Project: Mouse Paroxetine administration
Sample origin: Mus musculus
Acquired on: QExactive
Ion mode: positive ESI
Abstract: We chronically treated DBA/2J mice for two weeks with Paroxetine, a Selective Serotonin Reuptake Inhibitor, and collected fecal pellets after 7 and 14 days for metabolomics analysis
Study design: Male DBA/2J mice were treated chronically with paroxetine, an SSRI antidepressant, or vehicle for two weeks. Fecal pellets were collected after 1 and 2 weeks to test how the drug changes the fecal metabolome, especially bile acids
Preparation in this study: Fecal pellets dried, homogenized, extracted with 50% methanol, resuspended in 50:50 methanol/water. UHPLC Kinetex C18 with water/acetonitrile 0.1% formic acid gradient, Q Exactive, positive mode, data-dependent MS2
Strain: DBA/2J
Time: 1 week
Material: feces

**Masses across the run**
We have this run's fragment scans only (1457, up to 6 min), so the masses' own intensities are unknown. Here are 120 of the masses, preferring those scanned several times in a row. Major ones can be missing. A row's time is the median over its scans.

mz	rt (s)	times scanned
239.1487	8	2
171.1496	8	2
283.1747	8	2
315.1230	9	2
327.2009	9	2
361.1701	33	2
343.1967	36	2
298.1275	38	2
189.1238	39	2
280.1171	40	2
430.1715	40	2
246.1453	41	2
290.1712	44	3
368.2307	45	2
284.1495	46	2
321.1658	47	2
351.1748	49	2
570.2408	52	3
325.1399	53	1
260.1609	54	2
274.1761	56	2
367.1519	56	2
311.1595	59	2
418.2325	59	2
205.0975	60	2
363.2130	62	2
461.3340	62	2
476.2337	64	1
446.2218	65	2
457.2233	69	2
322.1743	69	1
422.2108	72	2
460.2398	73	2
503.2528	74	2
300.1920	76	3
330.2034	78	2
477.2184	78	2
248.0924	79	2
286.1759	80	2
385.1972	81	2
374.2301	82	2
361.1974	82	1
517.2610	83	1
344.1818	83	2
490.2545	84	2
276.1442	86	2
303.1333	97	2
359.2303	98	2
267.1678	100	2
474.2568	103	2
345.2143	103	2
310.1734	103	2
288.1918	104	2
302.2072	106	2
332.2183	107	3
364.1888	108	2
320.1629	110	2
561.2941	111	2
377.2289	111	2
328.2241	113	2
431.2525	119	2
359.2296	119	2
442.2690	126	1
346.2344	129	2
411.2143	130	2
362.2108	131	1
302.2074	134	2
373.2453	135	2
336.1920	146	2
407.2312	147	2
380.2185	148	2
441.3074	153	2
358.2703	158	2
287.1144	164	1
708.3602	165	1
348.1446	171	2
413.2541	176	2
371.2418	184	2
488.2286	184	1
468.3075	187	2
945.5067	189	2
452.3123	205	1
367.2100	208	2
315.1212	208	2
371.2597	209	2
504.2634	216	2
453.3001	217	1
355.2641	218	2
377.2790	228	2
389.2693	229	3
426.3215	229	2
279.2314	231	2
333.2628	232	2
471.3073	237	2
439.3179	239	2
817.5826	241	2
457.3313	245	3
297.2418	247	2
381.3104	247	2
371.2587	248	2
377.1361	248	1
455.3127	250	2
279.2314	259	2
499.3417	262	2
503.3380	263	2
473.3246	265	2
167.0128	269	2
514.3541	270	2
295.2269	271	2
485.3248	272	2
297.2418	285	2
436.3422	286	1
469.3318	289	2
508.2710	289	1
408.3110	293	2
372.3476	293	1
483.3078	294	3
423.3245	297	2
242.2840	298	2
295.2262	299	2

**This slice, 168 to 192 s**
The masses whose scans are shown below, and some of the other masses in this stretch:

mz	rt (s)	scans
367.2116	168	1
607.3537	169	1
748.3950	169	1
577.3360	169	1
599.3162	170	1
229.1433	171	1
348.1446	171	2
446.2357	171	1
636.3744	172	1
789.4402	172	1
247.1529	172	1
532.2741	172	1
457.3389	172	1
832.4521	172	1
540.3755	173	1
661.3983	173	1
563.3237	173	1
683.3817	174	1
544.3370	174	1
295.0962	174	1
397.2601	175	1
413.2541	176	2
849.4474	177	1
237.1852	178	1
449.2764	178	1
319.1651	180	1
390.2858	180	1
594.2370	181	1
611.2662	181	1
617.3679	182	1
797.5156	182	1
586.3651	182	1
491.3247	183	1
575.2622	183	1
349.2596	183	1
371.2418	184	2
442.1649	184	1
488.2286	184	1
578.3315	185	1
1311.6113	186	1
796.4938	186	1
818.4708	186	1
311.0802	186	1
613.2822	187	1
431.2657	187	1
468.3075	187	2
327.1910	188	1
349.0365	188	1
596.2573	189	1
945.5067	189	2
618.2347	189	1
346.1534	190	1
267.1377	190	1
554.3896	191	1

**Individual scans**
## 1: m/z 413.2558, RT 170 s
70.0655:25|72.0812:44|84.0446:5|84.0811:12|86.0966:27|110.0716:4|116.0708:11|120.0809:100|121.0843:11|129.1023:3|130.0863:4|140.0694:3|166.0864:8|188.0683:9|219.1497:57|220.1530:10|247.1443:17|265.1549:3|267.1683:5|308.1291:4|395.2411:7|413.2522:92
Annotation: Fragments with one fitting formula: 116.0708 C5H10NO2+, 86.0966 C5H12N+, 84.0811 C5H10N+, 72.0812 C4H10N+, 70.0655 C4H8N+. Commonly read as 86.0966 (leucine or isoleucine immonium), 70.0655 (proline immonium), though other structures fit. Formula candidates: C23H33N4O3+ 0.09.

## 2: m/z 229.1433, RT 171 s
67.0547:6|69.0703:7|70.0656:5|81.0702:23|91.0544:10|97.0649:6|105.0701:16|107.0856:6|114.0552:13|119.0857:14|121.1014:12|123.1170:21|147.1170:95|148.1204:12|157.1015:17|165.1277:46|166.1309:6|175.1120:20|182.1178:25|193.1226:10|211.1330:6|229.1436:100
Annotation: Probably FA 12:2;O2, C12H20O4, as [M+H]+. Estimated probability 0.77.
Peak formulas, by exact mass:
- m/z 67.0547 C5H7+
- m/z 69.0703 C5H9+
- m/z 81.0702 C6H9+
- m/z 91.0544 C7H7+
- m/z 97.0649 C6H9O+
- m/z 105.0701 C8H9+
- m/z 107.0856 C8H11+
- m/z 119.0857 C9H11+
- m/z 121.1014 C9H13+
- m/z 123.1170 C9H15+
- m/z 147.1170 C11H15+
- m/z 157.1015 C12H13+
- m/z 165.1277 C11H17O+ (loss of CH2O2 + H2O)
- m/z 175.1120 C12H15O+ (loss of 3 H2O)
- m/z 193.1226 C12H17O2+ (loss of 2 H2O)
- m/z 211.1330 C12H19O3+ (loss of H2O)
- m/z 229.1436 C12H21O4+ precursor

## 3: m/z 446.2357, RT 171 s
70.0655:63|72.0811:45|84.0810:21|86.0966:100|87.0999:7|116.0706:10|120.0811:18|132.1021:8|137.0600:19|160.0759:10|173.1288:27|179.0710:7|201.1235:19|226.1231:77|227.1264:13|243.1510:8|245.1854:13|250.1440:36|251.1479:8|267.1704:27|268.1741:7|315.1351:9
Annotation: Fragments with one fitting formula: 116.0706 C5H10NO2+, 86.0966 C5H12N+, 84.0810 C5H10N+, 72.0811 C4H10N+, 70.0655 C4H8N+. Commonly read as 86.0966 (leucine or isoleucine immonium), 84.0810 (lysine or pipecolate immonium), 70.0655 (proline immonium), though other structures fit.

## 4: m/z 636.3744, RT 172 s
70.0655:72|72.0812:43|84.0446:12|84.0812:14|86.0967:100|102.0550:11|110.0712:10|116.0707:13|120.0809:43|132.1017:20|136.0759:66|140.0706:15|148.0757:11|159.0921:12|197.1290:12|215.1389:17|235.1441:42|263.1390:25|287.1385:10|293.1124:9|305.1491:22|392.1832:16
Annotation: Fragments with one fitting formula: 116.0707 C5H10NO2+, 102.0550 C4H8NO2+, 86.0967 C5H12N+, 84.0812 C5H10N+, 84.0446 C4H6NO+, 72.0812 C4H10N+, 70.0655 C4H8N+. Commonly read as 86.0967 (leucine or isoleucine immonium), 70.0655 (proline immonium), though other structures fit.

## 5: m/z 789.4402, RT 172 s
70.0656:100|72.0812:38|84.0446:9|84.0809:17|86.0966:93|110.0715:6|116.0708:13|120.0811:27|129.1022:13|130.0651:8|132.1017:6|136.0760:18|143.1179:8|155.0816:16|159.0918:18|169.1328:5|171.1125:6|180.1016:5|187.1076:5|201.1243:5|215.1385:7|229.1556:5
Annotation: Fragments with one fitting formula: 159.0918 C10H11N2+, 130.0651 C9H8N+, 116.0708 C5H10NO2+, 86.0966 C5H12N+, 84.0809 C5H10N+, 84.0446 C4H6NO+, 72.0812 C4H10N+, 70.0656 C4H8N+. Commonly read as 159.0918 (tryptophan immonium), 86.0966 (leucine or isoleucine immonium), 84.0809 (lysine or pipecolate immonium), though other structures fit.

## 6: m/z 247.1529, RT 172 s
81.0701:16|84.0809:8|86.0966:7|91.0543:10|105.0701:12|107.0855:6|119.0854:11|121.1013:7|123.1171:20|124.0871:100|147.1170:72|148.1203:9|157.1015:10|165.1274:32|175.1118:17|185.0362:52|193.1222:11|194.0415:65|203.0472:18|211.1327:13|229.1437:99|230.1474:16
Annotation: Ion C12H23O5+, likely [M+H]+ of C12H22O5; structure open. Estimated probability 0.82.
Peak formulas, by exact mass:
- m/z 81.0701 C6H9+
- m/z 91.0543 C7H7+
- m/z 105.0701 C8H9+
- m/z 107.0855 C8H11+
- m/z 119.0854 C9H11+
- m/z 121.1013 C9H13+
- m/z 123.1171 C9H15+
- m/z 147.1170 C11H15+
- m/z 157.1015 C12H13+
- m/z 165.1274 C11H17O+
- m/z 175.1118 C12H15O+
- m/z 193.1222 C12H17O2+ (loss of 3 H2O)
- m/z 211.1327 C12H19O3+ (loss of 2 H2O)
- m/z 229.1437 C12H21O4+ (loss of H2O)

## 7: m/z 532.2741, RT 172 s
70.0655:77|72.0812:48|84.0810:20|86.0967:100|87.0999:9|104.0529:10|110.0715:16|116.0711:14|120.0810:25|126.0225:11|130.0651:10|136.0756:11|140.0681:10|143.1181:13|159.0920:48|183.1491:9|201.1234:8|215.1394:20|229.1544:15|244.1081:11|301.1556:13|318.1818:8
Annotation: Tentative composition C26H38N5O7+. A better scan would help confirm this. Estimated probability 0.66.
Peak formulas, by exact mass:
- m/z 70.0655 C4H8N+
- m/z 72.0812 C4H10N+
- m/z 84.0810 C5H10N+
- m/z 86.0967 C5H12N+
- m/z 110.0715 C5H8N3+
- m/z 116.0711 C5H10NO2+
- m/z 130.0651 C9H8N+
- m/z 136.0756 C8H10NO+
- m/z 143.1181 C7H15N2O+
- m/z 159.0920 C10H11N2+
- m/z 183.1491 C10H19N2O+
- m/z 201.1234 C9H17N2O3+
- m/z 215.1394 C10H19N2O3+
- m/z 229.1544 C11H21N2O3+
- m/z 244.1081 C13H14N3O2+
- m/z 301.1556 C17H21N2O3+
- m/z 318.1818 C17H24N3O3+

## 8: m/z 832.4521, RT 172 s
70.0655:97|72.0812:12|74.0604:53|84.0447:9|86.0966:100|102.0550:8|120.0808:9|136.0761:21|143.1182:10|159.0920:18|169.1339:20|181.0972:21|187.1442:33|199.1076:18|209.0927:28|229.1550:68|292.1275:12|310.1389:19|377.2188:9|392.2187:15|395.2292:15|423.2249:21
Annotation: Fragments with one fitting formula: 159.0920 C10H11N2+, 102.0550 C4H8NO2+, 86.0966 C5H12N+, 84.0447 C4H6NO+, 74.0604 C3H8NO+, 72.0812 C4H10N+, 70.0655 C4H8N+. Commonly read as 159.0920 (tryptophan immonium), 86.0966 (leucine or isoleucine immonium), 70.0655 (proline immonium), though other structures fit.

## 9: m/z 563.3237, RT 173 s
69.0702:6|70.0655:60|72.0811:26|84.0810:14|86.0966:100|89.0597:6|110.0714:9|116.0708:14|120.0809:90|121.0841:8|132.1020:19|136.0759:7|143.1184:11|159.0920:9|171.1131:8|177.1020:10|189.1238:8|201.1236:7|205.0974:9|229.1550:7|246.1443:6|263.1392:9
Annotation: Fragments with one fitting formula: 159.0920 C10H11N2+, 143.1184 C7H15N2O+, 116.0708 C5H10NO2+, 89.0597 C4H9O2+, 86.0966 C5H12N+, 84.0810 C5H10N+, 72.0811 C4H10N+, 70.0655 C4H8N+, 69.0702 C5H9+. Commonly read as 86.0966 (leucine or isoleucine immonium), 70.0655 (proline immonium), though other structures fit.

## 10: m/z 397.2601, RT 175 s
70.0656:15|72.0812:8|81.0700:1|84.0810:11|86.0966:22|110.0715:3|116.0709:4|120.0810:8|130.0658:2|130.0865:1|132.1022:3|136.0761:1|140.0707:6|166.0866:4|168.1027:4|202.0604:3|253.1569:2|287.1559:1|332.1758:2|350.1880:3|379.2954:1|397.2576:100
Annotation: Fragments with one fitting formula: 136.0761 C8H10NO+, 130.0658 C9H8N+, 116.0709 C5H10NO2+, 86.0966 C5H12N+, 84.0810 C5H10N+, 81.0700 C6H9+, 72.0812 C4H10N+, 70.0656 C4H8N+. Commonly read as 86.0966 (leucine or isoleucine immonium), 84.0810 (lysine or pipecolate immonium), 70.0656 (proline immonium), though other structures fit. Formula candidates: C23H33N4O2+ 0.22.

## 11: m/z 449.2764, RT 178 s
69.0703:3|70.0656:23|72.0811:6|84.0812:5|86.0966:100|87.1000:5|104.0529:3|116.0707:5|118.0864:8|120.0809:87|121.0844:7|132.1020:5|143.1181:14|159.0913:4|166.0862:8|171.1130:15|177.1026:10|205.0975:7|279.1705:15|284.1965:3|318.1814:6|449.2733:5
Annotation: Ion C23H37N4O5+, likely [M+H]+ of C23H36N4O5; structure open. Estimated probability 0.96. Likely class: Polypeptides.
Peak formulas, by exact mass:
- m/z 70.0656 C4H8N+
- m/z 72.0811 C4H10N+
- m/z 84.0812 C5H10N+
- m/z 86.0966 C5H12N+
- m/z 116.0707 C5H10NO2+
- m/z 118.0864 C5H12NO2+
- m/z 132.1020 C6H14NO2+
- m/z 143.1181 C7H15N2O+
- m/z 159.0913 C10H11N2+
- m/z 166.0862 C9H12NO2+
- m/z 171.1130 C8H15N2O2+
- m/z 177.1026 C10H13N2O+
- m/z 205.0975 C11H13N2O2+
- m/z 279.1705 C15H23N2O3+
- m/z 318.1814 C17H24N3O3+
- m/z 449.2733 C23H37N4O5+ precursor

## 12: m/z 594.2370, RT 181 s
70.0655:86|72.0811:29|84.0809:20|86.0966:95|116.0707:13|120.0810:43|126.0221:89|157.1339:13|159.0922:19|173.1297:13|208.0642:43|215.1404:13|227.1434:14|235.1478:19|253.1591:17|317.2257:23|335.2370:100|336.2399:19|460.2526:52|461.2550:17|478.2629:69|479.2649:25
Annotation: Composition C26H44NO10S2+; not identified further. Estimated probability 1.00. Likely class: Steroids and steroid derivatives.
Peak formulas, by exact mass:
- m/z 70.0655 C4H8N+
- m/z 72.0811 C4H10N+
- m/z 84.0809 C5H10N+
- m/z 86.0966 C5H12N+
- m/z 116.0707 C5H10NO2+
- m/z 126.0221 C2H8NO3S+
- m/z 208.0642 C7H14NO4S+
- m/z 227.1434 C16H19O+
- m/z 235.1478 C18H19+
- m/z 253.1591 C18H21O+
- m/z 317.2257 C24H29+
- m/z 335.2370 C24H31O+

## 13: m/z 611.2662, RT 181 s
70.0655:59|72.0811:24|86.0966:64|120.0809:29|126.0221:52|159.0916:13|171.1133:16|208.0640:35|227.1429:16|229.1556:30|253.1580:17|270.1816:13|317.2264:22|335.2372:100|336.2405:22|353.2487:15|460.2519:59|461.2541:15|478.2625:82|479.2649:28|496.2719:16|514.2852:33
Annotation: Ion C26H47N2O10S2+, likely [M+NH4]+ of C26H43NO10S2; structure open. Estimated probability 0.80.
Peak formulas, by exact mass:
- m/z 70.0655 C4H8N+
- m/z 72.0811 C4H10N+
- m/z 86.0966 C5H12N+
- m/z 126.0221 C2H8NO3S+
- m/z 159.0916 C10H11N2+
- m/z 171.1133 C8H15N2O2+
- m/z 208.0640 C7H14NO4S+
- m/z 227.1429 C16H19O+
- m/z 229.1556 C11H21N2O3+
- m/z 460.2519 C22H38NO9+
- m/z 478.2625 C22H40NO10+
- m/z 514.2852 C26H44NO7S+ (loss of H3NO3S)

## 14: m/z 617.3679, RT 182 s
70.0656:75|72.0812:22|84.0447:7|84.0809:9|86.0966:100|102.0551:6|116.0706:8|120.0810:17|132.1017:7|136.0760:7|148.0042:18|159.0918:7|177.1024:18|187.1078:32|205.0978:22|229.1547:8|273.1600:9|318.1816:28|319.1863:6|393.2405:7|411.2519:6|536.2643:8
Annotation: Ion C31H49N6O7+, likely [M+H]+ of C31H48N6O7; structure open. Estimated probability 0.92.
Peak formulas, by exact mass:
- m/z 70.0656 C4H8N+
- m/z 72.0812 C4H10N+
- m/z 84.0447 C4H6NO+
- m/z 84.0809 C5H10N+
- m/z 86.0966 C5H12N+
- m/z 102.0551 C4H8NO2+
- m/z 116.0706 C5H10NO2+
- m/z 132.1017 C6H14NO2+
- m/z 136.0760 C8H10NO+
- m/z 159.0918 C10H11N2+
- m/z 177.1024 C10H13N2O+
- m/z 187.1078 C8H15N2O3+
- m/z 205.0978 C11H13N2O2+
- m/z 229.1547 C11H21N2O3+
- m/z 273.1600 C16H21N2O2+
- m/z 318.1816 C17H24N3O3+

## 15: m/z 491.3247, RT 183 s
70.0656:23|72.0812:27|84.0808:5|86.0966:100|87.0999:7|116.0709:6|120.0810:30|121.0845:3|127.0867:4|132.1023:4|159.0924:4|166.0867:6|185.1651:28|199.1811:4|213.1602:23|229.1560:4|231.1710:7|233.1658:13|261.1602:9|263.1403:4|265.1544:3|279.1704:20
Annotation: Ion C26H43N4O5+, likely [M+H]+ of C26H42N4O5; structure open. Estimated probability 0.98. Likely class: Polypeptides.
Peak formulas, by exact mass:
- m/z 70.0656 C4H8N+
- m/z 72.0812 C4H10N+
- m/z 84.0808 C5H10N+
- m/z 86.0966 C5H12N+
- m/z 116.0709 C5H10NO2+
- m/z 127.0867 C6H11N2O+
- m/z 132.1023 C6H14NO2+
- m/z 166.0867 C9H12NO2+
- m/z 185.1651 C10H21N2O+
- m/z 213.1602 C11H21N2O2+
- m/z 231.1710 C11H23N2O3+
- m/z 233.1658 C14H21N2O+
- m/z 261.1602 C15H21N2O2+
- m/z 263.1403 C14H19N2O3+
- m/z 279.1704 C15H23N2O3+

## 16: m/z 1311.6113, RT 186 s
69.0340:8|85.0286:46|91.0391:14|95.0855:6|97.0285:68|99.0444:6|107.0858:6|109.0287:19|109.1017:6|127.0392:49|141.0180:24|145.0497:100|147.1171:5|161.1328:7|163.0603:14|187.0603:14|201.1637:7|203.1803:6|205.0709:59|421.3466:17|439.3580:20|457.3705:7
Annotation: Ion C61H99O30+, likely [M+H]+ of C61H98O30; structure open. Estimated probability 0.90.
Peak formulas, by exact mass:
- m/z 69.0340 C4H5O+
- m/z 85.0286 C4H5O2+
- m/z 91.0391 C3H7O3+
- m/z 95.0855 C7H11+
- m/z 97.0285 C5H5O2+
- m/z 99.0444 C5H7O2+
- m/z 107.0858 C8H11+
- m/z 109.0287 C6H5O2+
- m/z 109.1017 C8H13+
- m/z 127.0392 C6H7O3+
- m/z 141.0180 C6H5O4+
- m/z 145.0497 C6H9O4+
- m/z 147.1171 C11H15+
- m/z 161.1328 C12H17+
- m/z 163.0603 C6H11O5+
- m/z 187.0603 C8H11O5+
- m/z 201.1637 C15H21+
- m/z 203.1803 C15H23+
- m/z 205.0709 C8H13O6+
- m/z 421.3466 C30H45O+
- m/z 439.3580 C30H47O2+
- m/z 457.3705 C30H49O3+

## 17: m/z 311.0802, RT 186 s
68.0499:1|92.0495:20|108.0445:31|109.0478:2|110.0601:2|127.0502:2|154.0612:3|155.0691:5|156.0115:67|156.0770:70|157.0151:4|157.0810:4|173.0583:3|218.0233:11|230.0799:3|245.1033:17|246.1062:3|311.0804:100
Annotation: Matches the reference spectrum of Sulfadimethoxine. Formula C12H14N4O4S, ion [M+H]+, structure COc1cc(NS(=O)(=O)c2ccc(N)cc2)nc(OC)n1. Alternative with the same formula: Sulfadoxine (COc1ncnc(NS(=O)(=O)c2ccc(N)cc2)c1OC).
Peak formulas, by exact mass:
- m/z 92.0495 C6H6N+
- m/z 108.0445 C6H6NO+
- m/z 110.0601 C6H8NO+
- m/z 127.0502 C5H7N2O2+
- m/z 154.0612 C6H8N3O2+
- m/z 156.0115 C6H6NO2S+
- m/z 156.0770 C6H10N3O2+
- m/z 218.0233 C6H8N3O4S+ (loss of C6H7N)
- m/z 245.1033 C12H13N4O2+ (loss of H2O2S)
- m/z 311.0804 C12H15N4O4S+ precursor

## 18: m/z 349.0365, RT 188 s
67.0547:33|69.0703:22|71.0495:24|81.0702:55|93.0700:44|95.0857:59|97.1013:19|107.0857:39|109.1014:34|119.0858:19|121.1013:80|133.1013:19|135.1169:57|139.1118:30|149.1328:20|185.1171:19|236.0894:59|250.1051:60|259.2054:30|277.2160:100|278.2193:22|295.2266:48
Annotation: Comes out with scan 17, and together they fit one molecule, C12H14N4O4S, as [M+H]+ there and [M+K]+ here. So this ion is probably C12H14KN4O4S+.
Peak formulas, by exact mass:
- m/z 67.0547 C5H7+
- m/z 69.0703 C5H9+
- m/z 71.0495 C4H7O+
- m/z 81.0702 C6H9+
- m/z 93.0700 C7H9+
- m/z 95.0857 C7H11+
- m/z 107.0857 C8H11+
- m/z 109.1014 C8H13+
- m/z 119.0858 C9H11+
- m/z 121.1013 C9H13+
- m/z 133.1013 C10H13+
- m/z 236.0894 C10H12N4O3+•
- m/z 250.1051 C11H14N4O3+•

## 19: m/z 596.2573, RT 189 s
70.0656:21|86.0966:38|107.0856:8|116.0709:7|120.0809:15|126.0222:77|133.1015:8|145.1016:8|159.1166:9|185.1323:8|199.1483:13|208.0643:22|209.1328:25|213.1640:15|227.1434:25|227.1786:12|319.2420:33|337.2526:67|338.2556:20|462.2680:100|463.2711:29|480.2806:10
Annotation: Tentatively 3-Sulfocholyltaurine, CC(CCC(=O)NCCS(=O)(=O)O)C1CCC2C3C(O)CC4CC(OS(=O)(=O)O)CCC4(C)C3CC(O)C12C or a related isomer (C26H45NO10S2, [M+H]+). Estimated probability 0.52. Likely class: Steroids and steroid derivatives.
Ranked candidates for C26H45NO10S2 [M+H]+:
- 22% 3-Sulfocholyltaurine, CC(CCC(=O)NCCS(=O)(=O)O)C1CCC2C3C(O)CC4CC(OS(=O)(=O)O)CCC4(C)C3CC(O)C12C
- 8% CC(CCC(=O)NCCS(=O)(=O)O)C1CCC2C3C(OS(=O)(=O)O)CC4CC(O)CCC4(C)C3CC(O)C12C
- 3% CC(CCC(=O)NCCS(=O)(=O)O)C1CCC2C3C(OS(=O)(=O)O)C(O)C4CC(O)CCC4(C)C3CCC12C
- 67% other
Peak formulas, by exact mass:
- m/z 70.0656 C4H8N+
- m/z 86.0966 C5H12N+
- m/z 107.0856 C8H11+
- m/z 116.0709 C5H10NO2+
- m/z 126.0222 C2H8NO3S+
- m/z 133.1015 C10H13+
- m/z 145.1016 C11H13+
- m/z 159.1166 C12H15+
- m/z 185.1323 C14H17+
- m/z 199.1483 C15H19+
- m/z 208.0643 C7H14NO4S+
- m/z 209.1328 C16H17+
- m/z 213.1640 C16H21+
- m/z 227.1434 C16H19O+
- m/z 227.1786 C17H23+
- m/z 319.2420 C24H31+
- m/z 337.2526 C24H33O+
- m/z 462.2680 C22H40NO9+

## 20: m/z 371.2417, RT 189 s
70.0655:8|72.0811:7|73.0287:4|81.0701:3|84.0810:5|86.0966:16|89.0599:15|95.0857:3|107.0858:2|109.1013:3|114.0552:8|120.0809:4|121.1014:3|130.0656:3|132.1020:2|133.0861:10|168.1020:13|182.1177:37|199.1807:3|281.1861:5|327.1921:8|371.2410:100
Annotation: Fragments with one fitting formula: 130.0656 C9H8N+, 121.1014 C9H13+, 114.0552 C5H8NO2+, 109.1013 C8H13+, 95.0857 C7H11+, 89.0599 C4H9O2+, 86.0966 C5H12N+, 84.0810 C5H10N+, 81.0701 C6H9+, 73.0287 C3H5O2+, 72.0811 C4H10N+, 70.0655 C4H8N+. Commonly read as 89.0599 (polyethylene glycol unit), 86.0966 (leucine or isoleucine immonium), 70.0655 (proline immonium), though other structures fit.

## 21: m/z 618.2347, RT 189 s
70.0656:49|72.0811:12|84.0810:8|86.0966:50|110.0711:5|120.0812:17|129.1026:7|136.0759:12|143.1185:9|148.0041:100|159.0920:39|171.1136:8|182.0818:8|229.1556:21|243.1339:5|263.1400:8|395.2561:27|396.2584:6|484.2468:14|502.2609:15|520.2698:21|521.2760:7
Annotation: Elutes with scan 19, and together they fit one molecule, C26H45NO10S2, as [M+H]+ there and [M+Na]+ here. The ion is then C26H45NNaO10S2+.
Ranked candidates for C26H45NO10S2 [M+Na]+:
- 10% CC(CCC(=O)NCCS(=O)(=O)O)C1CCC2C3C(OS(=O)(=O)O)CC4CC(O)CCC4(C)C3CC(O)C12C
- 9% 3-Sulfocholyltaurine, CC(CCC(=O)NCCS(=O)(=O)O)C1CCC2C3C(O)CC4CC(OS(=O)(=O)O)CCC4(C)C3CC(O)C12C
- 6% CC(CCC(=O)NCCS(=O)(=O)O)C1CCC2C3C(OS(=O)(=O)O)C(O)C4CC(O)CCC4(C)C3CCC12C
- 75% other
Peak formulas, by exact mass:
- m/z 70.0656 C4H8N+
- m/z 72.0811 C4H10N+
- m/z 84.0810 C5H10N+
- m/z 86.0966 C5H12N+
- m/z 136.0759 C8H10NO+
- m/z 182.0818 C9H12NO3+
- m/z 229.1556 C14H22NaO+
- m/z 520.2698 C26H43NNaO6S+ (loss of H2O4S)

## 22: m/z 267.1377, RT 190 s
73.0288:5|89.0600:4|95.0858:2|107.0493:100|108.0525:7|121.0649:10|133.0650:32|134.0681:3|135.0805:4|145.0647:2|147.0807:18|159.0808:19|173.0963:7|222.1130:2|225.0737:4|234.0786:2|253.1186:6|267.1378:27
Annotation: Ion C18H19O2+, likely [M+H]+ of C18H18O2; structure open. Estimated probability 0.78.
Ranked candidates for C18H18O2 [M+H]+:
- 8% 4b,5,6,10b,11,12-hexahydrochrysene-2,8-diol, Oc1ccc2c(c1)CCC1c3ccc(O)cc3CCC21
- 5% Oc1ccc2c(c1)CCC1(C2)Cc2ccc(O)cc2C1
- 4% Oc1ccc2c(c1)CC1(CC2)Cc2ccc(O)cc2C1
- 83% other
Peak formulas, by exact mass:
- m/z 73.0288 C3H5O2+
- m/z 107.0493 C7H7O+
- m/z 121.0649 C8H9O+
- m/z 133.0650 C9H9O+
- m/z 147.0807 C10H11O+
- m/z 159.0808 C11H11O+
- m/z 173.0963 C12H13O+ (loss of C6H6O)
- m/z 267.1378 C18H19O2+ precursor

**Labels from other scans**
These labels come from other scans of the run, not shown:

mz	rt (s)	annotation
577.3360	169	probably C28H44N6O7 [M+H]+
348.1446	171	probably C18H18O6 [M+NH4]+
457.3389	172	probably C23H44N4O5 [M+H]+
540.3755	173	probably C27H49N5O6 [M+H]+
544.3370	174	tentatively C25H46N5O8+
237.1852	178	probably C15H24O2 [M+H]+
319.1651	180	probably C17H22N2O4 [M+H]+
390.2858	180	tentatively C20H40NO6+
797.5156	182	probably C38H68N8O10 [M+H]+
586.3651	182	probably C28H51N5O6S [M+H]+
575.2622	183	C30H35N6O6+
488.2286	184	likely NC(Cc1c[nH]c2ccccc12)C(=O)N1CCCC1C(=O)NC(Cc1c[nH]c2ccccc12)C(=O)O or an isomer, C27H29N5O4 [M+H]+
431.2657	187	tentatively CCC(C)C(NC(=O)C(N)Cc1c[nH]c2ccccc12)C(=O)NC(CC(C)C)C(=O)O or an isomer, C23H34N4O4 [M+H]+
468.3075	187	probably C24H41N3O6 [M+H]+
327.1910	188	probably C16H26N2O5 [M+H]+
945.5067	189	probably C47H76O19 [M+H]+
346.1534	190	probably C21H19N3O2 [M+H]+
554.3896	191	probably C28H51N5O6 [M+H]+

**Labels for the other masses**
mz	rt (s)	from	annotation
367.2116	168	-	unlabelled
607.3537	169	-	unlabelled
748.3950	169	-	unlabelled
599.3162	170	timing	probably [M+Na]+ of the molecule that gives 577.3360 (C28H44N6O7)
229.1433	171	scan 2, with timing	likely FA 12:2;O2, C12H20O4 [M+H]+, though it may just be [M+H-H2O]+ of the molecule that gives 247.1529 (C12H22O5)
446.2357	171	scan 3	unlabelled
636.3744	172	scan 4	unlabelled
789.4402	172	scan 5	unlabelled
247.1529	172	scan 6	probably C12H22O5 [M+H]+
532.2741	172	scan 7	tentatively C26H38N5O7+
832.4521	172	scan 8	unlabelled
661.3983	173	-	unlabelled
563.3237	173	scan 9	unlabelled
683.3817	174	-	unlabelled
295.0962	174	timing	probably [M+H-2H2O]+ of the molecule that gives 348.1446 (C18H18O6)
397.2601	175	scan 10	unlabelled
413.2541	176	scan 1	unlabelled
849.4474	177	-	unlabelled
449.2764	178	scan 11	probably C23H36N4O5 [M+H]+
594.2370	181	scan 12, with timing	probably [M+H]+ of the molecule that gives 611.2662 (C26H43NO10S2)
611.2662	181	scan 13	probably C26H43NO10S2 [M+NH4]+
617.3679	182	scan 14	probably C31H48N6O7 [M+H]+
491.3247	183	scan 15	probably C26H42N4O5 [M+H]+
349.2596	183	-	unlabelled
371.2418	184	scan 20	unlabelled
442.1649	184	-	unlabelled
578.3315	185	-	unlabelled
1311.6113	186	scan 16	probably C61H98O30 [M+H]+
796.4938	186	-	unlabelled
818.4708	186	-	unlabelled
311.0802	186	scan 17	putatively Sulfadimethoxine or an isomer, C12H14N4O4S [M+H]+, often an added standard
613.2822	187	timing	probably [M+NH4]+ of the molecule that gives 596.2573 (tentatively 3-Sulfocholyltaurine or an isomer)
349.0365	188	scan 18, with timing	probably [M+K]+ of the molecule that gives 311.0802 (putatively Sulfadimethoxine or an isomer), often an added standard
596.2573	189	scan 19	tentatively 3-Sulfocholyltaurine or an isomer, C26H45NO10S2 [M+H]+
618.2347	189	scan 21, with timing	probably [M+Na]+ of the molecule that gives 596.2573 (tentatively 3-Sulfocholyltaurine or an isomer)
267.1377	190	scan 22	probably C18H18O2 [M+H]+

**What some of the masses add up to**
- At 169 s, 2 masses probably come from one molecule, C28H44N6O7: 577.3360 [M+H]+ and 599.3162 [M+Na]+.
- At 171 s, 2 masses probably come from one molecule, C18H18O6: 348.1446 [M+NH4]+ and 295.0962 [M+H-2H2O]+.
- At 181 s, 2 masses probably come from one molecule, C26H43NO10S2: 611.2662 [M+NH4]+ and 594.2370 [M+H]+.
- At 186 s, 2 masses probably come from one molecule, putatively Sulfadimethoxine or an isomer (C12H14N4O4S), often an added standard: 311.0802 [M+H]+ and 349.0365 [M+K]+.
- At 189 s, 3 masses probably come from one molecule, tentatively 3-Sulfocholyltaurine or an isomer (C26H45NO10S2): 596.2573 [M+H]+, 618.2347 [M+Na]+ and 613.2822 [M+NH4]+.